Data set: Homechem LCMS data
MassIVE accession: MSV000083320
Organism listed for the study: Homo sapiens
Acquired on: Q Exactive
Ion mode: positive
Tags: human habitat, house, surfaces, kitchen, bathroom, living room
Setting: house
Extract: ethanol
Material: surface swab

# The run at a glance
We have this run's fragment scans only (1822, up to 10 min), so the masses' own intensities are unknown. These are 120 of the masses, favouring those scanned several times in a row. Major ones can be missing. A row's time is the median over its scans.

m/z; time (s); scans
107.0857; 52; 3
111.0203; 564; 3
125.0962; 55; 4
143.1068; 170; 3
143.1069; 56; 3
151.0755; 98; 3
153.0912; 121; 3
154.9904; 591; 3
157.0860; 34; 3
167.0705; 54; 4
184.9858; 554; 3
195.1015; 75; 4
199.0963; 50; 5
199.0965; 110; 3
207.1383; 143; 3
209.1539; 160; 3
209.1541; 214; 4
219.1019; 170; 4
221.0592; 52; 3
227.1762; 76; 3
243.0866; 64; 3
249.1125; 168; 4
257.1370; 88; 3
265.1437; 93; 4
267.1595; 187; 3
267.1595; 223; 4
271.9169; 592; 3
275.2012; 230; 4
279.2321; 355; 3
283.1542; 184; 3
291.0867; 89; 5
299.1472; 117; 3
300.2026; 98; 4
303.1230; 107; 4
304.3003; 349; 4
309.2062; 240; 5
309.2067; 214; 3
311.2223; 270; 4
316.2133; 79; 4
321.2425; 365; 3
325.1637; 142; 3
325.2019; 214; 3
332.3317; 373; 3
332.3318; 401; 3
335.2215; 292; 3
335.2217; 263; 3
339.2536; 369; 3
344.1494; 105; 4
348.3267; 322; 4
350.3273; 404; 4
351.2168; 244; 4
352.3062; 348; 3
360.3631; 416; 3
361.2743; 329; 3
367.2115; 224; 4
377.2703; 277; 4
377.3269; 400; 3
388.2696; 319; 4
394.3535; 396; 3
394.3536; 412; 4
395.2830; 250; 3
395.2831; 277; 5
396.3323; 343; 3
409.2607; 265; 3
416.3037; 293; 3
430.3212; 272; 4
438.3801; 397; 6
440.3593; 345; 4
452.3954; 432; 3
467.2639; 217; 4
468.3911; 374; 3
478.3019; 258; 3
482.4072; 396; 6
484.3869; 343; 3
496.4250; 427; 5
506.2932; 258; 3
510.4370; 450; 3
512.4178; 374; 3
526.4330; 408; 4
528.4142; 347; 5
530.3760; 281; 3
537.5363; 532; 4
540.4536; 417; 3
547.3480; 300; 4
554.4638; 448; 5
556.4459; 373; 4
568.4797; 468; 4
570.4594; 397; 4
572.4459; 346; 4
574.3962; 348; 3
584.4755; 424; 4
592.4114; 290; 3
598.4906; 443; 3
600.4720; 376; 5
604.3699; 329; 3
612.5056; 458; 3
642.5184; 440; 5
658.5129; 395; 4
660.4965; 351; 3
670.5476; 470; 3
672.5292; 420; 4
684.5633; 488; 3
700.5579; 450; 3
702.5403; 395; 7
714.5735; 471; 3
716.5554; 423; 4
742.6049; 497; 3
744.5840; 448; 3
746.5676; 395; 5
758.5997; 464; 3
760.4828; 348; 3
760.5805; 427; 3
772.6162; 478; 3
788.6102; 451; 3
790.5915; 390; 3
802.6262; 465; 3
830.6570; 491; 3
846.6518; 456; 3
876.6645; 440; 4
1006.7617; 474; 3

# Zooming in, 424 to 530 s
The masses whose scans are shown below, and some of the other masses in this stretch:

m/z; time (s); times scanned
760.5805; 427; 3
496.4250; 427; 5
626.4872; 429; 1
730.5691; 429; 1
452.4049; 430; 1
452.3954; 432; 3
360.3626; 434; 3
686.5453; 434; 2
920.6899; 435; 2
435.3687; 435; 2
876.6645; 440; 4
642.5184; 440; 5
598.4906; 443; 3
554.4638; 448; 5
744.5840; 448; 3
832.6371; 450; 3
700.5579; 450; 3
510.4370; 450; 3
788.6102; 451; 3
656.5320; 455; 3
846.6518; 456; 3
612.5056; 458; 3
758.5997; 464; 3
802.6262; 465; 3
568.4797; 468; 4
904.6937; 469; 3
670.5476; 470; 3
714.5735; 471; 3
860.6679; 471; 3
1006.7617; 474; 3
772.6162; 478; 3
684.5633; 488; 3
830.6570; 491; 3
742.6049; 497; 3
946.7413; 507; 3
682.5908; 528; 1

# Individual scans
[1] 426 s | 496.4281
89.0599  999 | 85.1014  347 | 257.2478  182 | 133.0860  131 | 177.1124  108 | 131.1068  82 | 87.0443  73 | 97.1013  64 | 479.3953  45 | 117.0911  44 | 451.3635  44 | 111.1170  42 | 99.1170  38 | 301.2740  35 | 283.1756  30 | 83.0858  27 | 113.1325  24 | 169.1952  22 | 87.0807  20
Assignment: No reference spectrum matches. No confident formula. Fragments with one fitting formula: 133.0860 C6H13O3+, 131.1068 C7H15O2+, 97.1013 C7H13+, 89.0599 C4H9O2+, 87.0443 C4H7O2+, 85.1014 C6H13+.

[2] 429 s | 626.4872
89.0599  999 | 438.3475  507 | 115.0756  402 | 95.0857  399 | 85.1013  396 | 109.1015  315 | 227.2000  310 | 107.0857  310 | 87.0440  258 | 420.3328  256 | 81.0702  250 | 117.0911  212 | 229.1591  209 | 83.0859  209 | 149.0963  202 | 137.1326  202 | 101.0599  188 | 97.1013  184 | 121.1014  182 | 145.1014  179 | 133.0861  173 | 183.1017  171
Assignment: Tentative composition C32H68NO10+. A better scan would help confirm this. (p = 0.88).
Annotated peaks:
  420.3328 C22H46NO6+
  229.1591 C16H21O+
  227.2000 C14H27O2+
  183.1017 C10H15O3+
  149.0963 C10H13O+
  145.1014 C11H13+
  137.1326 C10H17+
  133.0861 C6H13O3+
  121.1014 C9H13+
  117.0911 C6H13O2+
  115.0756 C6H11O2+
  109.1015 C8H13+
  107.0857 C8H11+
  101.0599 C5H9O2+
  97.1013 C7H13+
  95.0857 C7H11+
  89.0599 C4H9O2+
  87.0440 C4H7O2+
  85.1013 C6H13+
  83.0859 C6H11+
  81.0702 C6H9+

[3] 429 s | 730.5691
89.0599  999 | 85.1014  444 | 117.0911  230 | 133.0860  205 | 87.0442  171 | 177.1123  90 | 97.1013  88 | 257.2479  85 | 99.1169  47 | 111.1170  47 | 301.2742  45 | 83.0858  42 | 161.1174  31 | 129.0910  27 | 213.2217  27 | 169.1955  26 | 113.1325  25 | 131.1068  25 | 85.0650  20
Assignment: [M+NH4]+ of C37H76O12; a weak lead is CCCCCCCCCCCCCCCOCCOCCOCCOCCOCCOCCOCCOCCOCCOCCOCCO or something close to it. (p = 0.52). Likely class: Organooxygen compounds.
Structure candidates for C37H76O12 [M+NH4]+, most likely first:
  CCCCCCCCCCCCCCCOCCOCCOCCOCCOCCOCCOCCOCCOCCOCCOCCO (41%)
  other (59%)
Annotated peaks:
  301.2742 C18H37O3+
  257.2479 C16H33O2+
  177.1123 C8H17O4+
  133.0860 C6H13O3+
  117.0911 C6H13O2+
  111.1170 C8H15+
  99.1169 C7H15+
  97.1013 C7H13+
  89.0599 C4H9O2+
  87.0442 C4H7O2+
  85.1014 C6H13+
  83.0858 C6H11+

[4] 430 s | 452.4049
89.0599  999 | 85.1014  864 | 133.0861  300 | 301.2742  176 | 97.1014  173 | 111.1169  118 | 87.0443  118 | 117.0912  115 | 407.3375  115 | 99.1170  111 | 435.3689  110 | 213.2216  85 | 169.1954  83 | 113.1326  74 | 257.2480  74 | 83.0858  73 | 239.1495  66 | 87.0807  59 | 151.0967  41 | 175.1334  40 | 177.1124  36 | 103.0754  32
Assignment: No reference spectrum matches. No confident formula. Fragments with one fitting formula: 169.1954 C12H25+, 133.0861 C6H13O3+, 117.0912 C6H13O2+, 113.1326 C8H17+, 111.1169 C8H15+, 99.1170 C7H15+, 97.1014 C7H13+, 89.0599 C4H9O2+, 87.0807 C5H11O+, 87.0443 C4H7O2+, 85.1014 C6H13+, 83.0858 C6H11+.

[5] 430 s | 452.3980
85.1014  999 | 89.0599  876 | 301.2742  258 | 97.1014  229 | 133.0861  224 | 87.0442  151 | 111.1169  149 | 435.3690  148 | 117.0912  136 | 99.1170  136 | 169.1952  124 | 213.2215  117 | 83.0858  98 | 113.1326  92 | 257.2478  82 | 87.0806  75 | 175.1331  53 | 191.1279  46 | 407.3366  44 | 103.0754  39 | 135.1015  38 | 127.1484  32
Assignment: [M+NH4]+ of C24H50O6; a weak lead is CCCCCCCCCCCCCCOCCOCCOCCOCCOCCO or something close to it. (p = 0.52). Likely class: Organooxygen compounds.
Annotated peaks:
  435.3690 C24H51O6+ (NH3 lost)
  407.3366 C22H47O6+ (C2H7N lost)
  213.2215 C14H29O+
  191.1279 C9H19O4+
  175.1331 C9H19O3+
  169.1952 C12H25+
  117.0912 C6H13O2+
  113.1326 C8H17+
  111.1169 C8H15+
  99.1170 C7H15+
  97.1014 C7H13+
  87.0806 C5H11O+
  87.0442 C4H7O2+
  85.1014 C6H13+
  83.0858 C6H11+

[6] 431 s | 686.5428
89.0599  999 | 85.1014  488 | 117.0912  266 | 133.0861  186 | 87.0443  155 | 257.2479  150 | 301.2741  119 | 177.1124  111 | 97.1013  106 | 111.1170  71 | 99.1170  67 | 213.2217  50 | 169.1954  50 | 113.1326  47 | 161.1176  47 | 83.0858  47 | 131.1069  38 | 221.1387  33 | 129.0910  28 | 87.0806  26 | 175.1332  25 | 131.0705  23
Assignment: [M+NH4]+ of C35H72O11; a weak lead is CCCCCCCCCCCCCCCOCCOCCOCCOCCOCCOCCOCCOCCOCCOCCO or something close to it. (p = 0.52). Likely class: Organooxygen compounds.
Annotated peaks:
  301.2741 C18H37O3+
  257.2479 C16H33O2+
  213.2217 C14H29O+
  177.1124 C8H17O4+
  169.1954 C12H25+
  161.1176 C8H17O3+
  133.0861 C6H13O3+
  117.0912 C6H13O2+
  113.1326 C8H17+
  111.1170 C8H15+
  99.1170 C7H15+
  97.1013 C7H13+
  89.0599 C4H9O2+
  87.0443 C4H7O2+
  85.1014 C6H13+
  83.0858 C6H11+

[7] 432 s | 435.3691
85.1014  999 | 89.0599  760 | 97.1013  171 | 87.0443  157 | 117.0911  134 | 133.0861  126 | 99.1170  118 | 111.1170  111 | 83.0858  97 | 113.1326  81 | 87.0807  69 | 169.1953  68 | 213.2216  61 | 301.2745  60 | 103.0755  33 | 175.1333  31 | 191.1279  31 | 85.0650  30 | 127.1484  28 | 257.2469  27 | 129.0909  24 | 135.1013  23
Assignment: Appears at about the same time as scan 5, and together they fit one molecule, C24H50O6, as [M+NH4]+ there and [M+H]+ here. [M+H]+ of C24H50O6; a weak lead is CCCCCCCCCCCCCCOCCOCCOCCOCCOCCO or something close to it. (p = 0.51). Likely class: Organooxygen compounds.
Annotated peaks:
  301.2745 C18H37O3+ (C6H14O3 lost)
  213.2216 C14H29O+
  169.1953 C12H25+
  117.0911 C6H13O2+
  113.1326 C8H17+
  111.1170 C8H15+
  99.1170 C7H15+
  97.1013 C7H13+
  87.0807 C5H11O+
  87.0443 C4H7O2+
  85.1014 C6H13+
  83.0858 C6H11+

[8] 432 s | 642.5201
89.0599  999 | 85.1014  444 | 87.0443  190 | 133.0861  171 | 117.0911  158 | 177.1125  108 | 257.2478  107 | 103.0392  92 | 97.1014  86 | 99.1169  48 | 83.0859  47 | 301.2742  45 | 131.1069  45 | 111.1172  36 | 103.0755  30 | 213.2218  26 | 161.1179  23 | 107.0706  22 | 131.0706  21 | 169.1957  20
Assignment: Likely formula C33H68O10 ([M+NH4]+, ion C33H72NO10+). (p = 0.99). Likely class: Organooxygen compounds.
Structure candidates for C33H68O10 [M+NH4]+, most likely first:
  CCCCCCCCCCCCOCCOCCOCCOCCOCCOCCOCCOCCOCCOC(C)C (17%)
  other (83%)
Annotated peaks:
  301.2742 C18H37O3+
  257.2478 C16H33O2+
  177.1125 C8H17O4+
  133.0861 C6H13O3+
  131.1069 C7H15O2+
  117.0911 C6H13O2+
  103.0392 C4H7O3+
  99.1169 C7H15+
  97.1014 C7H13+
  89.0599 C4H9O2+
  87.0443 C4H7O2+
  85.1014 C6H13+
  83.0859 C6H11+

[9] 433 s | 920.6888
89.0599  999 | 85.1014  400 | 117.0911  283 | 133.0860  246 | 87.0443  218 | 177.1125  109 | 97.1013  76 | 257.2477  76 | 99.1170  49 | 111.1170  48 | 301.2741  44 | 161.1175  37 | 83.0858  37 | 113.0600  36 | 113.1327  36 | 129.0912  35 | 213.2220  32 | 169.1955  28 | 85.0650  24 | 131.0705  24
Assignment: [M+NH4]+ of C46H94O16; a weak lead is CCCCCCCCCCCCCCCCOCCOCCOCCOCCOCCOCCOCCOCCOCCOCCOCCOCCOCCOCCOCCO or something close to it. (p = 0.51). Likely class: Organooxygen compounds.
Structure candidates for C46H94O16 [M+NH4]+, most likely first:
  CCCCCCCCCCCCCCCCOCCOCCOCCOCCOCCOCCOCCOCCOCCOCCOCCOCCOCCOCCOCCO (37%)
  other (63%)
Annotated peaks:
  301.2741 C18H37O3+
  257.2477 C16H33O2+
  177.1125 C8H17O4+
  133.0860 C6H13O3+
  117.0911 C6H13O2+
  111.1170 C8H15+
  99.1170 C7H15+
  97.1013 C7H13+
  89.0599 C4H9O2+
  87.0443 C4H7O2+
  85.1014 C6H13+

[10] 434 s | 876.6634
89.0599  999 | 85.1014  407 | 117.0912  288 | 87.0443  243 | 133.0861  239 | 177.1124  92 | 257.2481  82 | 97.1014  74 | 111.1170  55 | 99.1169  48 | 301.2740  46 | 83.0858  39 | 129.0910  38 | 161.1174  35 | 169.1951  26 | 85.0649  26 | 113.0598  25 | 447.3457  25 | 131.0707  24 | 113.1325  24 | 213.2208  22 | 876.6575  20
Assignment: [M+NH4]+ of C44H90O15; a weak lead is CCCCCCCCCCCCCCCCOCCOCCOCCOCCOCCOCCOCCOCCOCCOCCOCCOCCOCCOCCO or something close to it. (p = 0.52). Likely class: Organooxygen compounds.
Structure candidates for C44H90O15 [M+NH4]+, most likely first:
  CCCCCCCCCCCCCCCCOCCOCCOCCOCCOCCOCCOCCOCCOCCOCCOCCOCCOCCOCCO (43%)
  other (57%)
Annotated peaks:
  876.6575 C44H94NO15+ (precursor)
  301.2740 C18H37O3+
  257.2481 C16H33O2+
  177.1124 C8H17O4+
  133.0861 C6H13O3+
  117.0912 C6H13O2+
  111.1170 C8H15+
  99.1169 C7H15+
  97.1014 C7H13+
  89.0599 C4H9O2+
  87.0443 C4H7O2+
  85.1014 C6H13+

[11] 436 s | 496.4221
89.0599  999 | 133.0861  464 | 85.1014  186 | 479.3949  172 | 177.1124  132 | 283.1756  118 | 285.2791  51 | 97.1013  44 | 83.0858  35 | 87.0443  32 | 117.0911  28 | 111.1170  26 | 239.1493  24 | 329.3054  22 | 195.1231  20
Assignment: [M+NH4]+ of C26H54O7; a weak lead is 3,6,9,12,15,18-Hexaoxadotriacontan-1-ol, CCCCCCCCCCCCCCOCCOCCOCCOCCOCCOCCO or something close to it. (p = 0.59). Likely class: Organooxygen compounds.
Annotated peaks:
  479.3949 C26H55O7+ (NH3 lost)
  283.1756 C12H27O7+
  97.1013 C7H13+
  85.1014 C6H13+

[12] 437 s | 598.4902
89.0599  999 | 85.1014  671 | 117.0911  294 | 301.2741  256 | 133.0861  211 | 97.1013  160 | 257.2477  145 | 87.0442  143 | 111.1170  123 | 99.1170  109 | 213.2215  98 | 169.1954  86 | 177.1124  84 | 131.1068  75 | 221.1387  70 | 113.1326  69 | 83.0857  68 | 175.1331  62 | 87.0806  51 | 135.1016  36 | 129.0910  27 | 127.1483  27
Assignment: Likely formula C31H64O9 ([M+NH4]+, ion C31H68NO9+). (p = 1.00). Likely class: Organooxygen compounds.
Structure candidates for C31H64O9 [M+NH4]+, most likely first:
  CCCCCCCCCCCCOCCOCCOCCOCCOCCOCCOCCOCCOC(C)C (9%)
  CCCCCCCCCCCCOCC(C)OCC(C)OCC(C)OCCOCCOCCOCCOCCO (4%)
  other (87%)
Annotated peaks:
  301.2741 C18H37O3+
  257.2477 C16H33O2+
  213.2215 C14H29O+
  175.1331 C9H19O3+
  169.1954 C12H25+
  131.1068 C7H15O2+
  117.0911 C6H13O2+
  113.1326 C8H17+
  111.1170 C8H15+
  99.1170 C7H15+
  97.1013 C7H13+
  87.0806 C5H11O+
  87.0442 C4H7O2+
  85.1014 C6H13+
  83.0857 C6H11+

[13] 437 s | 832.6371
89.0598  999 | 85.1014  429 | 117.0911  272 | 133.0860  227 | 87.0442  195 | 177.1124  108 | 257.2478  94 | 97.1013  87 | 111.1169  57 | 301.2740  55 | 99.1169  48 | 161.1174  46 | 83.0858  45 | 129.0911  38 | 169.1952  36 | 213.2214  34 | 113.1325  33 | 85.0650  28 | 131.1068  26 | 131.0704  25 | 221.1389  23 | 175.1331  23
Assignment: [M+NH4]+ of C42H86O14; a weak lead is CCCCCCCCCCCCCCCCOCCOCCOCCOCCOCCOCCOCCOCCOCCOCCOCCOCCOCCO or something close to it. (p = 0.52). Likely class: Organooxygen compounds.
Annotated peaks:
  301.2740 C18H37O3+
  257.2478 C16H33O2+
  177.1124 C8H17O4+
  161.1174 C8H17O3+
  133.0860 C6H13O3+
  117.0911 C6H13O2+
  111.1169 C8H15+
  99.1169 C7H15+
  97.1013 C7H13+
  89.0598 C4H9O2+
  87.0442 C4H7O2+
  85.1014 C6H13+
  83.0858 C6H11+

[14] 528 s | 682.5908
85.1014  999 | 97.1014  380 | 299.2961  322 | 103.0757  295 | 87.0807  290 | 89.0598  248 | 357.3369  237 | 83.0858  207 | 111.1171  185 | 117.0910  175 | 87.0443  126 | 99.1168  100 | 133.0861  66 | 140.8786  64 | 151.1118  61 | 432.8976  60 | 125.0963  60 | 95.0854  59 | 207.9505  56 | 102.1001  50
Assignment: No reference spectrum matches. No confident formula. Fragments with one fitting formula: 151.1118 C10H15O+, 133.0861 C6H13O3+, 125.0963 C8H13O+, 117.0910 C6H13O2+, 111.1171 C8H15+, 103.0757 C5H11O2+, 99.1168 C7H15+, 97.1014 C7H13+, 95.0854 C7H11+, 89.0598 C4H9O2+, 87.0807 C5H11O+, 87.0443 C4H7O2+, 85.1014 C6H13+, 83.0858 C6H11+.

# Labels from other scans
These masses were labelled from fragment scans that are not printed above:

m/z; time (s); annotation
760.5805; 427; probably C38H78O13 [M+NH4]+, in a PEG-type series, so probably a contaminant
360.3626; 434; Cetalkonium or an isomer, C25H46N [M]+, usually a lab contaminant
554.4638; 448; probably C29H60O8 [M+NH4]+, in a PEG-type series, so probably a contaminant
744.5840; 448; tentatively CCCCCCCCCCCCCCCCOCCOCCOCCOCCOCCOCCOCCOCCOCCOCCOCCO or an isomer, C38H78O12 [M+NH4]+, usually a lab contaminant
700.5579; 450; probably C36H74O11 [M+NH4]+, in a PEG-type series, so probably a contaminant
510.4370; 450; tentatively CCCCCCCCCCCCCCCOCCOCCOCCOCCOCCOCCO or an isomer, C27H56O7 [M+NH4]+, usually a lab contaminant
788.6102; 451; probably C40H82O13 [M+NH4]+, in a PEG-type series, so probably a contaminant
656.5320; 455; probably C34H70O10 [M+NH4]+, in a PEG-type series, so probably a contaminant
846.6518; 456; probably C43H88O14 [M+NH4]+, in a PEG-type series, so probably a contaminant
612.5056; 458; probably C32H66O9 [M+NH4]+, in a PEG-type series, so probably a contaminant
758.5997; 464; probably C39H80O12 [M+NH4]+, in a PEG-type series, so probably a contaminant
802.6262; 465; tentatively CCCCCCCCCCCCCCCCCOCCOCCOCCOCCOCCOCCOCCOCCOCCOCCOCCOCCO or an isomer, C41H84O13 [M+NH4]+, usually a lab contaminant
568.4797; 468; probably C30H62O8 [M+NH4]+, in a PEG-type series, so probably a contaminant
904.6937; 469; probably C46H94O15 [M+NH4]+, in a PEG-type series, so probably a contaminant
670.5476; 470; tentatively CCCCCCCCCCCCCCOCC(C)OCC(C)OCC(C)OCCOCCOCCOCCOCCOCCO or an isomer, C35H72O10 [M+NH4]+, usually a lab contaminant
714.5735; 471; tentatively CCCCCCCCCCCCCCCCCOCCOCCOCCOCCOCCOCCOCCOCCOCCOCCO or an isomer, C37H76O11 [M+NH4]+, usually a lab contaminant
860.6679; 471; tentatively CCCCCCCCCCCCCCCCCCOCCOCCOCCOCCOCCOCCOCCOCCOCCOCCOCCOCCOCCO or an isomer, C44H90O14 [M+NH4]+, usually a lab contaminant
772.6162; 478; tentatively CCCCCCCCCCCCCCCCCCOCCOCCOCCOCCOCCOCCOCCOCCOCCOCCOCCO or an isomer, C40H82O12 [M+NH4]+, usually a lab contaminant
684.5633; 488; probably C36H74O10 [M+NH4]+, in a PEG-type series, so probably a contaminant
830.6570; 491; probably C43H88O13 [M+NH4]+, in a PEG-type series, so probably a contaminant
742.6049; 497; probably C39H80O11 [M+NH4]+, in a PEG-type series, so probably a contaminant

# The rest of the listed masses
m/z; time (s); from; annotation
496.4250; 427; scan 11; tentatively 3,6,9,12,15,18-Hexaoxadotriacontan-1-ol or an isomer, C26H54O7 [M+NH4]+, usually a lab contaminant
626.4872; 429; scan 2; tentatively C32H68NO10+
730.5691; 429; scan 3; tentatively CCCCCCCCCCCCCCCOCCOCCOCCOCCOCCOCCOCCOCCOCCOCCOCCO or an isomer, C37H76O12 [M+NH4]+, usually a lab contaminant
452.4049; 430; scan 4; unlabelled
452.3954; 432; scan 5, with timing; probably [M+NH4]+ of the molecule that gives 435.3687 (tentatively CCCCCCCCCCCCCCOCCOCCOCCOCCOCCO or an isomer), usually a lab contaminant
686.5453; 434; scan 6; tentatively CCCCCCCCCCCCCCCOCCOCCOCCOCCOCCOCCOCCOCCOCCOCCO or an isomer, C35H72O11 [M+NH4]+, usually a lab contaminant
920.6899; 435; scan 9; tentatively CCCCCCCCCCCCCCCCOCCOCCOCCOCCOCCOCCOCCOCCOCCOCCOCCOCCOCCOCCOCCO or an isomer, C46H94O16 [M+NH4]+, usually a lab contaminant
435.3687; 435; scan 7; tentatively CCCCCCCCCCCCCCOCCOCCOCCOCCOCCO or an isomer, C24H50O6 [M+H]+, usually a lab contaminant
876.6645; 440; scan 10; tentatively CCCCCCCCCCCCCCCCOCCOCCOCCOCCOCCOCCOCCOCCOCCOCCOCCOCCOCCOCCO or an isomer, C44H90O15 [M+NH4]+, usually a lab contaminant
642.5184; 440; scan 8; probably C33H68O10 [M+NH4]+, in a PEG-type series, so probably a contaminant
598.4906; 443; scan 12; probably C31H64O9 [M+NH4]+, in a PEG-type series, so probably a contaminant
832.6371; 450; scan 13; tentatively CCCCCCCCCCCCCCCCOCCOCCOCCOCCOCCOCCOCCOCCOCCOCCOCCOCCOCCO or an isomer, C42H86O14 [M+NH4]+, usually a lab contaminant
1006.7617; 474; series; likely an ethoxylated polymer, one of a series with steps of C2H4O
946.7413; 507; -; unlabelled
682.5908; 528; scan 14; unlabelled

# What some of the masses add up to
- At 435 s, 2 masses probably come from one molecule, tentatively CCCCCCCCCCCCCCOCCOCCOCCOCCOCCO or an isomer (C24H50O6), usually a lab contaminant: 435.3687 [M+H]+ and 452.3954 [M+NH4]+.